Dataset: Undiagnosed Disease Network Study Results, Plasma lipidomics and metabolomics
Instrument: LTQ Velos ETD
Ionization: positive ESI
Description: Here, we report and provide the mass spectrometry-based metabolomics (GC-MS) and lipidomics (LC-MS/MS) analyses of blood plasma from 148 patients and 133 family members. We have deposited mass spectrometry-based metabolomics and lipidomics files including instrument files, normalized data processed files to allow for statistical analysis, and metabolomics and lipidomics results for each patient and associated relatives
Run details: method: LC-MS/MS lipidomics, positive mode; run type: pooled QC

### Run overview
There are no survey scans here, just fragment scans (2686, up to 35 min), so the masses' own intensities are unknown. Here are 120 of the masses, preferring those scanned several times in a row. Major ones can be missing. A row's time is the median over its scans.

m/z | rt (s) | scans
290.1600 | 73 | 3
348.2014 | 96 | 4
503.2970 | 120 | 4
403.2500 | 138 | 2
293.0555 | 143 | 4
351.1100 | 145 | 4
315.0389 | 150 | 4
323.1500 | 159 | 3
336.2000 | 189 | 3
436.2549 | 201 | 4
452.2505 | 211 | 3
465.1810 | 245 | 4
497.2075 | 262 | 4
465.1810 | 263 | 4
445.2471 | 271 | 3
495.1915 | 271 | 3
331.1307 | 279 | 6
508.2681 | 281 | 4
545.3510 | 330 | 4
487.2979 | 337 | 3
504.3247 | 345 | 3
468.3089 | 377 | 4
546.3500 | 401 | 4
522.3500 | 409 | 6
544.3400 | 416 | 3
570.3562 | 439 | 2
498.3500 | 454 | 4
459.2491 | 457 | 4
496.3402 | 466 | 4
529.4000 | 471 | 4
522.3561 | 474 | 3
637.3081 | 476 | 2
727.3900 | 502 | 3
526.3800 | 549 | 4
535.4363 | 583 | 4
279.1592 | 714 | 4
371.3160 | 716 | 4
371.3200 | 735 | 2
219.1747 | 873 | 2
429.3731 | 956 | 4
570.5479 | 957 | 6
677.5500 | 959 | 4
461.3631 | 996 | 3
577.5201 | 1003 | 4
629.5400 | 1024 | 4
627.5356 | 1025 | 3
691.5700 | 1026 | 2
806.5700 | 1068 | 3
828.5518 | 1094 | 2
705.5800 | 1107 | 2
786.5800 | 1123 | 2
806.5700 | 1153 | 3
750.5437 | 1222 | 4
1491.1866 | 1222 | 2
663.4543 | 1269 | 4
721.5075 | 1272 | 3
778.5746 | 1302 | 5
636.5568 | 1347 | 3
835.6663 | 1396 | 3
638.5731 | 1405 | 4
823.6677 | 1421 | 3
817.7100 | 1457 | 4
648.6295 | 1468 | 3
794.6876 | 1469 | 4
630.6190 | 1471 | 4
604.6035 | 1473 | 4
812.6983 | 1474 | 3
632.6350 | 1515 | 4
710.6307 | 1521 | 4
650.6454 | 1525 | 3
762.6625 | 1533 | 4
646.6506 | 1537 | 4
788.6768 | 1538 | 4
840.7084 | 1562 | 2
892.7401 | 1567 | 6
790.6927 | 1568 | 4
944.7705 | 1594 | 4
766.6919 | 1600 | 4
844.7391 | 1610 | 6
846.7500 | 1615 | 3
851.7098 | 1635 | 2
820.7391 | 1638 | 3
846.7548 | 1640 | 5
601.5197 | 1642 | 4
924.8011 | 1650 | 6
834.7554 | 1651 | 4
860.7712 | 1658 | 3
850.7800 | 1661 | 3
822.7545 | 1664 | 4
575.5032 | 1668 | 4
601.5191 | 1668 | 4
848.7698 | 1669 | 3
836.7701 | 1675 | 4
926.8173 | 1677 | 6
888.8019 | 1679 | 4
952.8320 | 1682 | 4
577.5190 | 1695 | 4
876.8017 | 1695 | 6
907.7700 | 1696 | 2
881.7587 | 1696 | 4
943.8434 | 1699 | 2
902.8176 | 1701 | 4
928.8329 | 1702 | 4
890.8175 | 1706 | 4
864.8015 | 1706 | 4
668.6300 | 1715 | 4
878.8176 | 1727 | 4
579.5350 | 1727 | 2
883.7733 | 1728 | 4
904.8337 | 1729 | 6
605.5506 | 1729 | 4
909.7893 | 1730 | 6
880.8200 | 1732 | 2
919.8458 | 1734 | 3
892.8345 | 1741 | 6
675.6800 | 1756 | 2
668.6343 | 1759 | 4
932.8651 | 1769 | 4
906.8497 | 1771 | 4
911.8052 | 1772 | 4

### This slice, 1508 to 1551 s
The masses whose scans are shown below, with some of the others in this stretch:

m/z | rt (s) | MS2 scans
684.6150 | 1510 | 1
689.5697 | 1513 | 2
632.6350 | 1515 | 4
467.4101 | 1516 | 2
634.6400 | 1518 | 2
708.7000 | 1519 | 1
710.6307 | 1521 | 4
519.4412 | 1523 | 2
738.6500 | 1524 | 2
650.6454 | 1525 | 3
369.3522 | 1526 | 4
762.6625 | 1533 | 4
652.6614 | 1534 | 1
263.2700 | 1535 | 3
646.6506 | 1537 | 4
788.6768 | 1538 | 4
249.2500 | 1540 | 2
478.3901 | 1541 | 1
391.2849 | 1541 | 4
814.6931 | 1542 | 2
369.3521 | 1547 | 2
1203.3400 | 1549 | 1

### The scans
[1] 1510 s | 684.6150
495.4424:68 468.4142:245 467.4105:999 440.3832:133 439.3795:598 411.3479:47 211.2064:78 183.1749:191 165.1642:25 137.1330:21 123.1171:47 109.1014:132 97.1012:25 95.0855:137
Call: Level 3: TG 38:0 | C41H78O6 | [M+NH4]+.
Peak formulas, by exact mass:
  495.4424: C31H59O4+
  467.4105: C29H55O4+
  439.3795: C27H51O4+
  411.3479: C25H47O4+
  211.2064: C14H27O+
  183.1749: C12H23O+
  123.1171: C9H15+
  109.1014: C8H13+
  95.0855: C7H11+

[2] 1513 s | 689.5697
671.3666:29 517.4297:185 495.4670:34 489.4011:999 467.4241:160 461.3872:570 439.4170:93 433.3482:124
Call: Comes out with scan 1, and the two masses fit one molecule, C41H78O6, as [M+NH4]+ there and [M+Na]+ here. So this ion is probably C41H78NaO6+.

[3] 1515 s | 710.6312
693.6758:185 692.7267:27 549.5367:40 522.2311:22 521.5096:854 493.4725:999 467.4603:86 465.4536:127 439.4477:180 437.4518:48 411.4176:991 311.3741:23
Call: Ion formula C43H84NO6+; adduct and structure open. A better scan would help confirm this.

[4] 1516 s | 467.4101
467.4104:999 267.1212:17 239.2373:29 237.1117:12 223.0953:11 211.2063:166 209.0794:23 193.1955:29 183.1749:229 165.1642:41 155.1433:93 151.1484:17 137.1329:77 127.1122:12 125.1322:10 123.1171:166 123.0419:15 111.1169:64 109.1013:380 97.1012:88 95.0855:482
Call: Best ion formula, uncertain: C29H55O4+.
Peak formulas, by exact mass:
  467.4104: precursor
  239.2373: C16H31O+
  211.2063: C14H27O+
  193.1955: C14H25+
  183.1749: C12H23O+
  165.1642: C12H21+
  155.1433: C10H19O+
  137.1329: C10H17+
  123.1171: C9H15+
  111.1169: C8H15+
  109.1013: C8H13+
  97.1012: C7H13+
  95.0855: C7H11+

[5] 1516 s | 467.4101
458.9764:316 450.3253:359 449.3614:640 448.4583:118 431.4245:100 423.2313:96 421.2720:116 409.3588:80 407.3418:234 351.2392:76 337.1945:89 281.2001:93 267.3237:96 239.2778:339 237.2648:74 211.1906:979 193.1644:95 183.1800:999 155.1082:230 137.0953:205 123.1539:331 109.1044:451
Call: Best ion formula, uncertain: C29H55O4+.

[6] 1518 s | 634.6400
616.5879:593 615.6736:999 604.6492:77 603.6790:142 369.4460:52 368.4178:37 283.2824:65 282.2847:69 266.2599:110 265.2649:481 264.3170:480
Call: Best ion formula, uncertain: C42H82NO2+. The selected precursor is its M+2 isotope peak.

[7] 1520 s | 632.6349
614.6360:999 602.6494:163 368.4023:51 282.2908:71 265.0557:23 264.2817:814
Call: Best ion formula, uncertain: C42H82NO2+. A better scan would help confirm this. Much of the strong signal is not assigned to this ion.

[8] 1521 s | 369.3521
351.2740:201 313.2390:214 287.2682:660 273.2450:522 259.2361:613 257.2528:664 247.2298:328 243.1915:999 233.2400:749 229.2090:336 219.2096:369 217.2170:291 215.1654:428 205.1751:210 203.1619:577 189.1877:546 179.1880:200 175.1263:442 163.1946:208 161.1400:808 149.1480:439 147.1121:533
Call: Ion formula C27H45+; adduct and structure open. A better scan would help confirm this. Much of the strong signal is not assigned to this ion.

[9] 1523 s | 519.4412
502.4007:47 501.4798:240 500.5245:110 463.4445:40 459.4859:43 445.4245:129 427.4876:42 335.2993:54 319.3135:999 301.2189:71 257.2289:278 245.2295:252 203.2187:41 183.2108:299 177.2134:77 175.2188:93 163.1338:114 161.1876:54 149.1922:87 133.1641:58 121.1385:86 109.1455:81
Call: Best ion formula, uncertain: C33H59O4+. A better scan would help confirm this. Much of the strong signal is not assigned to this ion.

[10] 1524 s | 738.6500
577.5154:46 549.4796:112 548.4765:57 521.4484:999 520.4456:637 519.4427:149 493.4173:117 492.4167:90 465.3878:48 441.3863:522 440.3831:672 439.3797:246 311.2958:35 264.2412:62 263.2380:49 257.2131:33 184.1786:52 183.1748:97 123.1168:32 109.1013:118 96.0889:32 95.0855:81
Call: Small ions: 109.1013 C8H13+, 95.0855 C7H11+. Formula: undetermined. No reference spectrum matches.

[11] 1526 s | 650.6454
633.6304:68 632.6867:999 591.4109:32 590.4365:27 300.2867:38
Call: Best ion formula, uncertain: C42H84NO3+. Much of the strong signal is not assigned to this ion.

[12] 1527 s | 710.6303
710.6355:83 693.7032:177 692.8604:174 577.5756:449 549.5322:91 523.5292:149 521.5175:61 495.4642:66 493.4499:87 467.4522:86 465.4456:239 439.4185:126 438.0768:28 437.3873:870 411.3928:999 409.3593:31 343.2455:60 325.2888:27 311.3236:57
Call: Best ion formula, uncertain: C43H84NO6+. A better scan would help confirm this.

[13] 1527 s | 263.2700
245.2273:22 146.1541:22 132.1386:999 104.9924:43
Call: Best ion formula, uncertain: C14H35N2O2+. (p = 0.74).
Peak formulas, by exact mass:
  132.1386: C7H18NO+

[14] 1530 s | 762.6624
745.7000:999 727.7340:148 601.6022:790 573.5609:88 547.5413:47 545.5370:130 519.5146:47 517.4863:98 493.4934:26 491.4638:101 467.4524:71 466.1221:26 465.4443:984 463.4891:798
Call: Best ion formula, uncertain: C47H88NO6+. A better scan would help confirm this. Much of the strong signal is not assigned to this ion.

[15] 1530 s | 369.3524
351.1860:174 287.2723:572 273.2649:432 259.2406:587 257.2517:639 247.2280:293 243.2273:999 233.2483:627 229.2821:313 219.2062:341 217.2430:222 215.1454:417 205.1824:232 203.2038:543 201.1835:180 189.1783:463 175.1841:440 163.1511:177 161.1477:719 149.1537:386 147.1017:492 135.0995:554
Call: Best ion formula, uncertain: C27H45+. A better scan would help confirm this. Much of the strong signal is not assigned to this ion.

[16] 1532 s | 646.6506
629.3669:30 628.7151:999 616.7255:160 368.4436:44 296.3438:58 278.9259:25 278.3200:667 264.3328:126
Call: Likely inorganic or metal-containing ion. (p = 0.80)

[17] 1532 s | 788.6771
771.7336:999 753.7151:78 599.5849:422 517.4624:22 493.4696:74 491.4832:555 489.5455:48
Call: Best ion formula, uncertain: C49H90NO6+. Much of the strong signal is not assigned to this ion.

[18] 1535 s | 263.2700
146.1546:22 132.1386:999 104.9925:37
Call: Best ion formula, uncertain: C14H35N2O2+. (p = 0.74).
Peak formulas, by exact mass:
  132.1386: C7H18NO+

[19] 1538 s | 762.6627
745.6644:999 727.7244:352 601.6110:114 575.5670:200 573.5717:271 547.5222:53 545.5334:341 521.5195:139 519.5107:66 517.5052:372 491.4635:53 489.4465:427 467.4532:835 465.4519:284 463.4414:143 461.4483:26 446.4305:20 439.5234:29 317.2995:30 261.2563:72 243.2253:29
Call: Ion formula C47H88NO6+; adduct and structure open. A better scan would help confirm this.

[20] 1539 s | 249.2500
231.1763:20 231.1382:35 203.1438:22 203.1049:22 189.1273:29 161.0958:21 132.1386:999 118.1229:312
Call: Formula: undetermined. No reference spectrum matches.

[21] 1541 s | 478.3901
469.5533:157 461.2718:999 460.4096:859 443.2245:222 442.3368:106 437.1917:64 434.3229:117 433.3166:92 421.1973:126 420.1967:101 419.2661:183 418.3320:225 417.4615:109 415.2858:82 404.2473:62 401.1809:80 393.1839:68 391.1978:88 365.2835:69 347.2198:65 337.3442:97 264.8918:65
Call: Best ion formula, uncertain: C29H52NO4+.

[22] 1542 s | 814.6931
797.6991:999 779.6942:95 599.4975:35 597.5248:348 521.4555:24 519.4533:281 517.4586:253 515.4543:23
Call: Best ion formula, uncertain: C51H92NO6+. Much of the strong signal is not assigned to this ion.

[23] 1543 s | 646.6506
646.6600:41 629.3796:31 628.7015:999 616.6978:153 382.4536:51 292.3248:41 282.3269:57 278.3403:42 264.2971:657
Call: Ion formula C43H84NO2+; adduct and structure open. A better scan would help confirm this. Much of the strong signal is not assigned to this ion.

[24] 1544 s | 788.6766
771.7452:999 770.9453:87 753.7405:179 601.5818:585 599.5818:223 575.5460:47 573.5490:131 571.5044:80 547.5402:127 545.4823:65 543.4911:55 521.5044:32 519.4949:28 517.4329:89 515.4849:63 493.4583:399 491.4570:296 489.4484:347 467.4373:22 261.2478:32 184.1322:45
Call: Best ion formula, uncertain: C49H90NO6+.

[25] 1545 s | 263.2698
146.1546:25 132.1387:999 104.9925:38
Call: Best ion formula, uncertain: C14H35N2O2+. (p = 0.74).
Peak formulas, by exact mass:
  132.1387: C7H18NO+

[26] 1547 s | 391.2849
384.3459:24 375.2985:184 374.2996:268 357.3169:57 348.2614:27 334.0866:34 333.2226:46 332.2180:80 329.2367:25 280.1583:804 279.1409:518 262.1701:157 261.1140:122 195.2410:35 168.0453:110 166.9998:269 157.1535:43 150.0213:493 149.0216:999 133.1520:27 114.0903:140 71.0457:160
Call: Best ion formula, uncertain: C24H39O4+. Much of the strong signal is not assigned to this ion.

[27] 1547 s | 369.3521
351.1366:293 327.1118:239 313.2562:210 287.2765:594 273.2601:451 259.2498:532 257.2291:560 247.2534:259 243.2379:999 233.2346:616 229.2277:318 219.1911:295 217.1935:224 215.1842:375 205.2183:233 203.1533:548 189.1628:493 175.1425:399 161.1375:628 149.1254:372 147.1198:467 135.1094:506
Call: Ion formula C27H45+; adduct and structure open. A better scan would help confirm this. Much of the strong signal is not assigned to this ion.

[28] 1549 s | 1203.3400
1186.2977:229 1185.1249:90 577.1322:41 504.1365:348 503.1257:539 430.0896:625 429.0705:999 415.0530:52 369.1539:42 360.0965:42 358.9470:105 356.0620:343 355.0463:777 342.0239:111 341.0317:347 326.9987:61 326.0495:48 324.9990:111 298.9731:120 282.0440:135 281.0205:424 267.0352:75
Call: Likely siloxane background ion. A better scan would help confirm this. (p = 0.93)

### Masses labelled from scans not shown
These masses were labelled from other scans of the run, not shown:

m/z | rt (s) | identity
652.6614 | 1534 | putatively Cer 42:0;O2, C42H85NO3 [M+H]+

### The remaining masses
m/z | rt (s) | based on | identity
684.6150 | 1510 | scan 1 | TG 38:0, C41H78O6 [M+NH4]+
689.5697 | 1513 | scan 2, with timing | probably [M+Na]+ of the molecule that gives 684.6150 (TG 38:0)
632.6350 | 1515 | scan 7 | tentatively C42H82NO2+ (the spectrum may be mixed)
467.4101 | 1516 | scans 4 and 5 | tentatively C29H55O4+
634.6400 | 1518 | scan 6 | perhaps an isotope peak of C42H82NO2+
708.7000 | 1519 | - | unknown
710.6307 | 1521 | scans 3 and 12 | probably C43H84NO6+
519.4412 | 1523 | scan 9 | tentatively C33H59O4+ (the spectrum may be mixed)
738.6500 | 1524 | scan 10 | unknown
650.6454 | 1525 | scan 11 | tentatively C42H84NO3+ (the spectrum may be mixed)
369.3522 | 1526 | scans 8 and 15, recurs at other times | probably C27H45+ (the spectrum may be mixed) (perhaps background, or a peak's tail)
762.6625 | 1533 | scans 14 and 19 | tentatively C47H88NO6+ (the spectrum may be mixed)
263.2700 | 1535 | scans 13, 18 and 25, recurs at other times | tentatively C14H35N2O2+ (perhaps background, or a peak's tail)
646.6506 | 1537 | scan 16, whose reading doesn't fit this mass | unknown
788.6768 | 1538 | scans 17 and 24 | tentatively C49H90NO6+ (the spectrum may be mixed)
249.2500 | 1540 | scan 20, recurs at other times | unknown (perhaps background, or a peak's tail)
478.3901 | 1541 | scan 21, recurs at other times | tentatively C29H52NO4+ (perhaps background, or a peak's tail)
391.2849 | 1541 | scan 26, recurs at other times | tentatively C24H39O4+ (the spectrum may be mixed) (perhaps background, or a peak's tail)
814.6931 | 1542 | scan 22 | tentatively C51H92NO6+ (the spectrum may be mixed)
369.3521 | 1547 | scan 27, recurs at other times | probably C27H45+ (the spectrum may be mixed) (perhaps background, or a peak's tail)
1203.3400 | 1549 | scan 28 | probably a siloxane background ion

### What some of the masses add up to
- At 1510 s, 2 masses probably come from one molecule, TG 38:0 (C41H78O6): 684.6150 [M+NH4]+ and 689.5697 [M+Na]+.